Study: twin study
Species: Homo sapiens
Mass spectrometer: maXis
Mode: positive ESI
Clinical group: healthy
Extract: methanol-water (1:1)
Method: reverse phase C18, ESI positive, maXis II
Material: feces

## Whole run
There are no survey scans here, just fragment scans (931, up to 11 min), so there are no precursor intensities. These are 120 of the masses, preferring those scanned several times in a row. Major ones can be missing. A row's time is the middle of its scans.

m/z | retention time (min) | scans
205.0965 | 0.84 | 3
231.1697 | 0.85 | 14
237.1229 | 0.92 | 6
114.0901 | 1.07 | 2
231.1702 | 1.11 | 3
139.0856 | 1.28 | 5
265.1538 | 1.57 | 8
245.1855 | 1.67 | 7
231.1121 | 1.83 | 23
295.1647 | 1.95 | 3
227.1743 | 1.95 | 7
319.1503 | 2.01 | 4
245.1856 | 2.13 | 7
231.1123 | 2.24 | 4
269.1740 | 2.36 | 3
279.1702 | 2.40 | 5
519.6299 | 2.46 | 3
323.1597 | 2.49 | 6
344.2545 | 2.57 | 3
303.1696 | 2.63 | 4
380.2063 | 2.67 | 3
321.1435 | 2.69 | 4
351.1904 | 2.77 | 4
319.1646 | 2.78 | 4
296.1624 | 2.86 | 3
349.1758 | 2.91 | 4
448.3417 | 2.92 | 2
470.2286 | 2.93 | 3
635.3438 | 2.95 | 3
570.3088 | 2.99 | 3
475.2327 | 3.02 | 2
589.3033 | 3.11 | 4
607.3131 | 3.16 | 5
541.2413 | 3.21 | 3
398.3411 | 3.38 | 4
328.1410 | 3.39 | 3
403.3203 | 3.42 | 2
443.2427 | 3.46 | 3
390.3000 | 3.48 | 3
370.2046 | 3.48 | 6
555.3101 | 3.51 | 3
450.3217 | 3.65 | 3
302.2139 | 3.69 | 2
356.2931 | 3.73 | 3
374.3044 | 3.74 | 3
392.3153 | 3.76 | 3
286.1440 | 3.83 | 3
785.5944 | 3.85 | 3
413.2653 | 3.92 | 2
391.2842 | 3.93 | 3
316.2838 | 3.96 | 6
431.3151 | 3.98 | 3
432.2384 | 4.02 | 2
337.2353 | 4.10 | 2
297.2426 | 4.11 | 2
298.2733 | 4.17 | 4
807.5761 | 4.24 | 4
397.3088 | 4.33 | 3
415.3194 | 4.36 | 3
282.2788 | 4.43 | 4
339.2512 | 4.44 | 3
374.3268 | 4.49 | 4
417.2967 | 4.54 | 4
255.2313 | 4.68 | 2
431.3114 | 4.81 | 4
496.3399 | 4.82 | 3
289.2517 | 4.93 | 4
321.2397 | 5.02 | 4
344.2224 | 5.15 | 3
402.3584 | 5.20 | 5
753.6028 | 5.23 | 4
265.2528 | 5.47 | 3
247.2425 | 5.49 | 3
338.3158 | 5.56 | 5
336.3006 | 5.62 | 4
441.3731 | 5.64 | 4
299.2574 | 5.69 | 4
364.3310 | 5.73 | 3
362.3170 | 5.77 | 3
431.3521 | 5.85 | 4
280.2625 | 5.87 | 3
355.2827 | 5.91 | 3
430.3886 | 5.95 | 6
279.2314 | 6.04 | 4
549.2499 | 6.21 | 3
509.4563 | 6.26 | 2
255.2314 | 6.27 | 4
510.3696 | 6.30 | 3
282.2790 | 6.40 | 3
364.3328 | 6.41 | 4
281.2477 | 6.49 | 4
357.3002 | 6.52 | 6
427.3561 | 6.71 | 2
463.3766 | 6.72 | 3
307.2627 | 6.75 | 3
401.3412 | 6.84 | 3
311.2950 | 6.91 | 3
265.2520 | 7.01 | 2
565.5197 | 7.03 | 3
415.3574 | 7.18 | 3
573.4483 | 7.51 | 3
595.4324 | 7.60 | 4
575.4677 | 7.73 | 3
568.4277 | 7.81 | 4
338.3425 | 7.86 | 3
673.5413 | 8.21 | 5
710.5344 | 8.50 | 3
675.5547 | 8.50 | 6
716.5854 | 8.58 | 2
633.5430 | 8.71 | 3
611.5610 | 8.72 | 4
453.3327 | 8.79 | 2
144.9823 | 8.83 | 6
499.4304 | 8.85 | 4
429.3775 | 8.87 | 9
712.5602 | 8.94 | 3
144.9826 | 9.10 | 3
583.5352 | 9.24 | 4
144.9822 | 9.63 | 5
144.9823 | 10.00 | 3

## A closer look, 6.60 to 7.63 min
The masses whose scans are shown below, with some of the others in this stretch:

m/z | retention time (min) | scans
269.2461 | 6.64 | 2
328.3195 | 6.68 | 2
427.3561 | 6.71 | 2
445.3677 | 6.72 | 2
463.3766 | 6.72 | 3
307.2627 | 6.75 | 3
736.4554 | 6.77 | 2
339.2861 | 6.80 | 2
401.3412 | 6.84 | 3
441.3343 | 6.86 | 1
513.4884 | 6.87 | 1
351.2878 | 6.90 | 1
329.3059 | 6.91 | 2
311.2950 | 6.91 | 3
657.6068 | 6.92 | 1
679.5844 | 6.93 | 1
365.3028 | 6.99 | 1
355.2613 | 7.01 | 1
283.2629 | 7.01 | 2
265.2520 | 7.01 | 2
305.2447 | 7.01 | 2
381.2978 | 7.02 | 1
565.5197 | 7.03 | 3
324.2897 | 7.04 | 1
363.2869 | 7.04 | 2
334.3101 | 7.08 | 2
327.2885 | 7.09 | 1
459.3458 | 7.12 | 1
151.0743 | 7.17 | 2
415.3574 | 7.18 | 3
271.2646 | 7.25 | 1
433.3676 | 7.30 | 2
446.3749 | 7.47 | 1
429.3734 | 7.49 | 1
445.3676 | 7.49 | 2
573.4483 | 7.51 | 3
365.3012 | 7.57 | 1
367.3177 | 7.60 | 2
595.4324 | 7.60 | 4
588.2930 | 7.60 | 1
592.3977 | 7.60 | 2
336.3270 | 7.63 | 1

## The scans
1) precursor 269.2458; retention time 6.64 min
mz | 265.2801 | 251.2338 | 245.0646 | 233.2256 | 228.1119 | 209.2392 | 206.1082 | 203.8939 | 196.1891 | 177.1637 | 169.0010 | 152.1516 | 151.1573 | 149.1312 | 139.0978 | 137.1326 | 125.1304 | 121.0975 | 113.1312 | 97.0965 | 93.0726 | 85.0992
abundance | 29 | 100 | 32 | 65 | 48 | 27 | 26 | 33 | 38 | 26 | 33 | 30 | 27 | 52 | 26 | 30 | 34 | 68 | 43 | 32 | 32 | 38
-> The ion is C17H33O2+. This scan alone may not settle the call. Some main peaks are unassigned, so the spectrum may be mixed.

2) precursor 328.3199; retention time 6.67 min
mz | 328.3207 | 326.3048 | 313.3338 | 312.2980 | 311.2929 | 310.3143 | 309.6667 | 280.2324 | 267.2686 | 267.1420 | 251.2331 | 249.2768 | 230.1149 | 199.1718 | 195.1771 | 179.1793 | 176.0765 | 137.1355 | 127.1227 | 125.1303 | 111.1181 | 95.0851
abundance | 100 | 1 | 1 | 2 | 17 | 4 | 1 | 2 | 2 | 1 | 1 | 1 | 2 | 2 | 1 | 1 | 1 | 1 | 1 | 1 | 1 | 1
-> The ion is C20H42NO2+.

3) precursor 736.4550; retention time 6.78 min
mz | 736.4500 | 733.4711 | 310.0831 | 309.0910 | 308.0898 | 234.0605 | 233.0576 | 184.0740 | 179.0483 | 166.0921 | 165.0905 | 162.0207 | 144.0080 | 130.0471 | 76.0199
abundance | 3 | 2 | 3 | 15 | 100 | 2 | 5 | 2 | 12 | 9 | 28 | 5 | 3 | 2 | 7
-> The ion is C39H66N3O8S+.

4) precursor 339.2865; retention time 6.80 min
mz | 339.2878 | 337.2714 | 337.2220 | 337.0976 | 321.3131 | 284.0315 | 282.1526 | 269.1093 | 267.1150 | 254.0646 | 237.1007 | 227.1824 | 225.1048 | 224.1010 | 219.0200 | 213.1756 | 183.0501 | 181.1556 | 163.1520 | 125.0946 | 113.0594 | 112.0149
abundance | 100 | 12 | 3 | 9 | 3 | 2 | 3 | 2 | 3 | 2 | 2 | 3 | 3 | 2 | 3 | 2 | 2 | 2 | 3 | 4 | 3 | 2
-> Tentative composition C21H39O3+. This scan alone may not settle the call.

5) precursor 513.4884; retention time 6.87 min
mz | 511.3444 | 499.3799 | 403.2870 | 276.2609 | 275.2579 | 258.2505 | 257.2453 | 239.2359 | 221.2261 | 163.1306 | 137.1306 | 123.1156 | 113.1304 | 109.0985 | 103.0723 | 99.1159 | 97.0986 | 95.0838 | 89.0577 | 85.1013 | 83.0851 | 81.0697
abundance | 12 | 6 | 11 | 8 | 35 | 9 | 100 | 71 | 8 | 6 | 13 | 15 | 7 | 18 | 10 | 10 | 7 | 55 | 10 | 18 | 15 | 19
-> The ion is C32H65O4+.

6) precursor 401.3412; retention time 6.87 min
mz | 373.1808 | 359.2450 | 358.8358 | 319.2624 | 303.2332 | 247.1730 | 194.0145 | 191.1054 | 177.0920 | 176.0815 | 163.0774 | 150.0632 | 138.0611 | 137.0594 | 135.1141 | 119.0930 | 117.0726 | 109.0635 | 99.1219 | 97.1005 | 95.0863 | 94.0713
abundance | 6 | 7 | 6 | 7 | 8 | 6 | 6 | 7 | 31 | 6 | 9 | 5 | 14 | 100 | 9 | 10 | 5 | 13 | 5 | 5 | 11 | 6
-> The ion is C27H45O2+.
Candidates for C27H44O2 [M+H]+, with the chance of each:
- 2,8-dimethyl-2-(4,8,12-trimethyltridecyl)chromen-6-ol, Cc1cc(O)cc2c1OC(C)(CCCC(C)CCCC(C)CCCC(C)C)C=C2 0.21
- CC(C)=CCCC(C)CCCC(C)CCCC1(C)CCc2cc(O)cc(C)c2O1 0.08
- CC(=CCCC(C)CCCC1(C)CCc2cc(O)cc(C)c2O1)CCCC(C)C 0.06
- CC(=CCCC1(C)CCc2cc(O)cc(C)c2O1)CCCC(C)CCCC(C)C 0.06
- not listed 0.59

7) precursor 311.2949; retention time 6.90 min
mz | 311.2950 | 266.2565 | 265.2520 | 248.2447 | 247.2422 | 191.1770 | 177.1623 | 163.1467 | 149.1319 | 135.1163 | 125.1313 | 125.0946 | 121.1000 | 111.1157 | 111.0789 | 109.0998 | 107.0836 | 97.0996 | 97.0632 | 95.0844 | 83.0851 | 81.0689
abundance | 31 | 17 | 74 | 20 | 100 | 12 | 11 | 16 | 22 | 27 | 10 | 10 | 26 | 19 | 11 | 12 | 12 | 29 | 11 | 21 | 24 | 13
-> C20H39O2+; most likely C20H38O2 as [M+H]+. No structure assigned. Class: Fatty Acyls.

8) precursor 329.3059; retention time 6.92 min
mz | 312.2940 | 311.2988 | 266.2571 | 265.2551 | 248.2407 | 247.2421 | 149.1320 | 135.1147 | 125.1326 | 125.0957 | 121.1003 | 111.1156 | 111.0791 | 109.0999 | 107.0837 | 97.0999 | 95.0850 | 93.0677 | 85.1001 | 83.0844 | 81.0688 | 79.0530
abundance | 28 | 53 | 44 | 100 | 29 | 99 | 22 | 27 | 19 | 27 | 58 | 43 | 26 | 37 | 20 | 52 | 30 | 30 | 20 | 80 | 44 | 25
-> C20H41O3+; most likely C20H40O3 as [M+H]+. No structure assigned.
Candidates for C20H40O3 [M+H]+, with the chance of each:
- ethyl 12-hydroxyoctadecanoate, CCCCCCC(O)CCCCCCCCCCC(=O)OCC 0.06
- ethyl 10-hydroxyoctadecanoate, CCCCCCCCC(O)CCCCCCCCC(=O)OCC 0.06
- ethyl 9-hydroxyoctadecanoate, CCCCCCCCCC(O)CCCCCCCC(=O)OCC 0.04
- ethyl 7-hydroxyoctadecanoate, CCCCCCCCCCCC(O)CCCCCC(=O)OCC 0.03
- not listed 0.81

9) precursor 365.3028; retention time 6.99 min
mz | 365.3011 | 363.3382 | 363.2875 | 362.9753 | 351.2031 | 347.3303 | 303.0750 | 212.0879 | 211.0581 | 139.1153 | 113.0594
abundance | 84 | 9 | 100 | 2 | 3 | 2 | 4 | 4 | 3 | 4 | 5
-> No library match. Tentative formulas, best first: C23H41O3+, score 0.14.

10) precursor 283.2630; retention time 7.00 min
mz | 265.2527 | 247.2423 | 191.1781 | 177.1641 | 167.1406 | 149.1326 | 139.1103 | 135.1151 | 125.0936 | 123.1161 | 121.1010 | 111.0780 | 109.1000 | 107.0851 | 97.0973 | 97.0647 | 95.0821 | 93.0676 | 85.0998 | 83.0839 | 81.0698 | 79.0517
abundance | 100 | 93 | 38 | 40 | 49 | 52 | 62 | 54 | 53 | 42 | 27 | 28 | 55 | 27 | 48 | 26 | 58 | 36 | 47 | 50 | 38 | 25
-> The ion is C18H35O2+.

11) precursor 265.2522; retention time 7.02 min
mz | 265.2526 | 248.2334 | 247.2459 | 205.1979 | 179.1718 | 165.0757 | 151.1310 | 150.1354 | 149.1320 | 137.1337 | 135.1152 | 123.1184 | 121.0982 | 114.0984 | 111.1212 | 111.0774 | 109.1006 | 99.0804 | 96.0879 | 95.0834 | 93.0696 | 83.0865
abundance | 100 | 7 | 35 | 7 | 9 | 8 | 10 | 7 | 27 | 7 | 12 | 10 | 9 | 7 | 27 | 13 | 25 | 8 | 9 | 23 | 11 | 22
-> The ion is C18H33O+.

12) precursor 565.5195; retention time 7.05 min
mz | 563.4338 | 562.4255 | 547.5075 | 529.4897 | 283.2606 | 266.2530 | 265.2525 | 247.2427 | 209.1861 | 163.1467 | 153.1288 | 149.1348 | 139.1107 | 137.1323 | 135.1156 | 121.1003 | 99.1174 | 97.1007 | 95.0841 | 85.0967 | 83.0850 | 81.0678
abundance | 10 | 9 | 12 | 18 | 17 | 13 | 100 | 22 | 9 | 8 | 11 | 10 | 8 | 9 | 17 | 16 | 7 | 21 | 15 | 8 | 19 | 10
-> The ion is C36H69O4+. Class: Fatty Acyls.

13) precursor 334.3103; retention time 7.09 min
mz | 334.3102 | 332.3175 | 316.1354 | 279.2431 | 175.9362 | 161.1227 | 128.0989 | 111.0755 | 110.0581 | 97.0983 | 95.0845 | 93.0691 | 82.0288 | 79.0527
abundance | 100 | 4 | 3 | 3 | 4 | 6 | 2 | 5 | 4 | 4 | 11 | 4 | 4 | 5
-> Tentative composition C22H40NO+.

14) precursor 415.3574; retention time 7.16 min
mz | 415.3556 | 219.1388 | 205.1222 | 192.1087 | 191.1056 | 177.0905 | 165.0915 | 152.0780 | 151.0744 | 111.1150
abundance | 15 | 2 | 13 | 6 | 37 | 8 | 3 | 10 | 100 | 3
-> C28H47O2+; most likely C28H46O2 as [M+H]+. No structure assigned.
Candidates for C28H46O2 [M+H]+, with the chance of each:
- CC(C)=CCCC(C)CCCC(C)CCCC1(C)CCc2cc(O)c(C)c(C)c2O1 0.28
- CC(C)=CCCC(C)CCCC(C)CCCC1(C)CCc2c(C)c(O)cc(C)c2O1 0.13
- not listed 0.59

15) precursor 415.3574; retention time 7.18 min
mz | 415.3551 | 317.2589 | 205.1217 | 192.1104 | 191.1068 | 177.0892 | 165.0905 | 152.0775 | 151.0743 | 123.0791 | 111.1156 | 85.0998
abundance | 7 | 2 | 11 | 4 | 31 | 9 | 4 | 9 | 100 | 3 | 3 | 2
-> C28H47O2+; most likely C28H46O2 as [M+H]+. No structure assigned. Class: Prenol lipids.
Candidates for C28H46O2 [M+H]+, with the chance of each:
- CC(C)=CCCC(C)CCCC(C)CCCC1(C)CCc2cc(O)c(C)c(C)c2O1 0.28
- CC(C)=CCCC(C)CCCC(C)CCCC1(C)CCc2c(C)c(O)cc(C)c2O1 0.13
- not listed 0.59

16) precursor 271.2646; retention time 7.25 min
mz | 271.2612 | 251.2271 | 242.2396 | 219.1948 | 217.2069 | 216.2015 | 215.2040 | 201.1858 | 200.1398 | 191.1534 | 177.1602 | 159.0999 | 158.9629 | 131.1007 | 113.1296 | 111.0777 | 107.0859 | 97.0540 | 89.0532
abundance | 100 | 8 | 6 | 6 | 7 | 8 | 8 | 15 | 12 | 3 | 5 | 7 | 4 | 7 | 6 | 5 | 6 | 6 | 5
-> Tentative composition C17H35O2+. This scan alone may not settle the call.

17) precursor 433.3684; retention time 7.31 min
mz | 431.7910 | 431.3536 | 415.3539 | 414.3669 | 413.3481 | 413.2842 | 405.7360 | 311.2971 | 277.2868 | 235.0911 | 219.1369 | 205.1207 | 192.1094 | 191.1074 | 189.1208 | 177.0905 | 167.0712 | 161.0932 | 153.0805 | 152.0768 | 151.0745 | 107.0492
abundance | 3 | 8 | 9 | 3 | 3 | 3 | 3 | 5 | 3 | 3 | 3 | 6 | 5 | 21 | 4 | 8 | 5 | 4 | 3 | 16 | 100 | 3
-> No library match. Tentative formulas, best first: C28H49O3+, score 0.85. The first would be C28H48O3 as [M+H]+.

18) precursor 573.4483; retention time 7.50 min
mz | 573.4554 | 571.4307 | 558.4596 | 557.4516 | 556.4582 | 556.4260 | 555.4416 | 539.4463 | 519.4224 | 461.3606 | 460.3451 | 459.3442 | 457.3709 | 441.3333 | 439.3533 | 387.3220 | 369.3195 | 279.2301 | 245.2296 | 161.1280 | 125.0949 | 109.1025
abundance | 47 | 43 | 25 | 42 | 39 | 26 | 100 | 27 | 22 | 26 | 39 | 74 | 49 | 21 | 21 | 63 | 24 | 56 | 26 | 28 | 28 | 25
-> The ion is C36H61O5+. This scan alone may not settle the call.

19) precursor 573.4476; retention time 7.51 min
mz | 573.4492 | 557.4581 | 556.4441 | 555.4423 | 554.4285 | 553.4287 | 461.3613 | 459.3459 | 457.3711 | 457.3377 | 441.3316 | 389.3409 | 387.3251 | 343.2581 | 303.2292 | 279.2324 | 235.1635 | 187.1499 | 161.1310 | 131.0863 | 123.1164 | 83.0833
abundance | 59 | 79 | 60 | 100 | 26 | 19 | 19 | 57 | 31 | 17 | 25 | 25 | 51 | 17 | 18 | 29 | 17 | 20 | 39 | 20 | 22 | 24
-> The ion is C36H61O5+. This scan alone may not settle the call.

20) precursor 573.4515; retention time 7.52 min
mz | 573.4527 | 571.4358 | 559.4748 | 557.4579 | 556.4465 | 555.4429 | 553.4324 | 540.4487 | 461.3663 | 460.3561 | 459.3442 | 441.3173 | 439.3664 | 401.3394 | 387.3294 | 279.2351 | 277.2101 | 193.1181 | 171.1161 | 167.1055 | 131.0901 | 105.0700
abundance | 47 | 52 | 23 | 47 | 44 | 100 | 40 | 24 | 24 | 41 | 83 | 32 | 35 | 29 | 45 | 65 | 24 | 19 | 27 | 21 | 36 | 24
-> Tentative composition C36H61O5+.

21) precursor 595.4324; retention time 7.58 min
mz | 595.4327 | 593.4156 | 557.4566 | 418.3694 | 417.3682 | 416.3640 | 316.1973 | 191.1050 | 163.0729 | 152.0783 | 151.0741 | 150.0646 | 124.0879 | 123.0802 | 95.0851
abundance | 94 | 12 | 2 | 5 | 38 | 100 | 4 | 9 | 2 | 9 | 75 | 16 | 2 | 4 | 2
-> Tentative composition C36H60NaO5+. Another ion of the same compound would help confirm this.

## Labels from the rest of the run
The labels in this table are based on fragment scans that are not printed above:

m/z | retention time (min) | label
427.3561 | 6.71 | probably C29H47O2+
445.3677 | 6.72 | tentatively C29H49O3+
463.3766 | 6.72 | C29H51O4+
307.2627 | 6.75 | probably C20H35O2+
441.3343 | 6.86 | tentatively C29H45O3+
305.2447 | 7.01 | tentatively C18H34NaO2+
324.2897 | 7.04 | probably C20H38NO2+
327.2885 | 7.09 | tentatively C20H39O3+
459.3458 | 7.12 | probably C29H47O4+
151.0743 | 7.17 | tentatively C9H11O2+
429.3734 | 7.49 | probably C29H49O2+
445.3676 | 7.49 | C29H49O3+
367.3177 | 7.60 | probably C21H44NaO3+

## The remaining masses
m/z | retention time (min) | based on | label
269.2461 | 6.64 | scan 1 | probably C17H33O2+ (the spectrum may be mixed)
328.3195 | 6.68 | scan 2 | C20H42NO2+
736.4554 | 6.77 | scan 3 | C39H66N3O8S+
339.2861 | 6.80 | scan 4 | tentatively C21H39O3+
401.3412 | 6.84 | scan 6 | C27H45O2+
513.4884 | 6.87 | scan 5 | C32H65O4+
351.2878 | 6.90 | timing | probably [M+Na]+ of the molecule that gives 329.3059 (C20H40O3)
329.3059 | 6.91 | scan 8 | probably C20H40O3 [M+H]+
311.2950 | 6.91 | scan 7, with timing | probably [M+H-H2O]+ of the molecule that gives 329.3059 (C20H40O3)
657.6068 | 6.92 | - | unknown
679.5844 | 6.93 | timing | probably [2M+Na]+ of the molecule that gives 329.3059 (C20H40O3)
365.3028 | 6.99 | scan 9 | unknown
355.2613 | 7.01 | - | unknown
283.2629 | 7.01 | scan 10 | probably C18H35O2+
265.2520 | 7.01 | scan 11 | probably C18H33O+
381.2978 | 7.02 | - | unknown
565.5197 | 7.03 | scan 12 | C36H69O4+
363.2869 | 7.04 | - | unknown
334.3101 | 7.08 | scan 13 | tentatively C22H40NO+
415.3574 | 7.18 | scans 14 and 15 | probably C28H46O2 [M+H]+
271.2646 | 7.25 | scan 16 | tentatively C17H35O2+
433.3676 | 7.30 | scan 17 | unknown
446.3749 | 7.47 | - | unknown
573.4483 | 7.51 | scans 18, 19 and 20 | probably C36H61O5+
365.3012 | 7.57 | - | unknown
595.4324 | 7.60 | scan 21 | tentatively C36H60NaO5+
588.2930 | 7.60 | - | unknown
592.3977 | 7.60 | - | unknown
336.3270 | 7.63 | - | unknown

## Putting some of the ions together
- At 6.91 min, 4 masses probably come from one molecule, C20H40O3: 329.3059 [M+H]+, 351.2878 [M+Na]+, 311.2950 [M+H-H2O]+ and 679.5844 [2M+Na]+.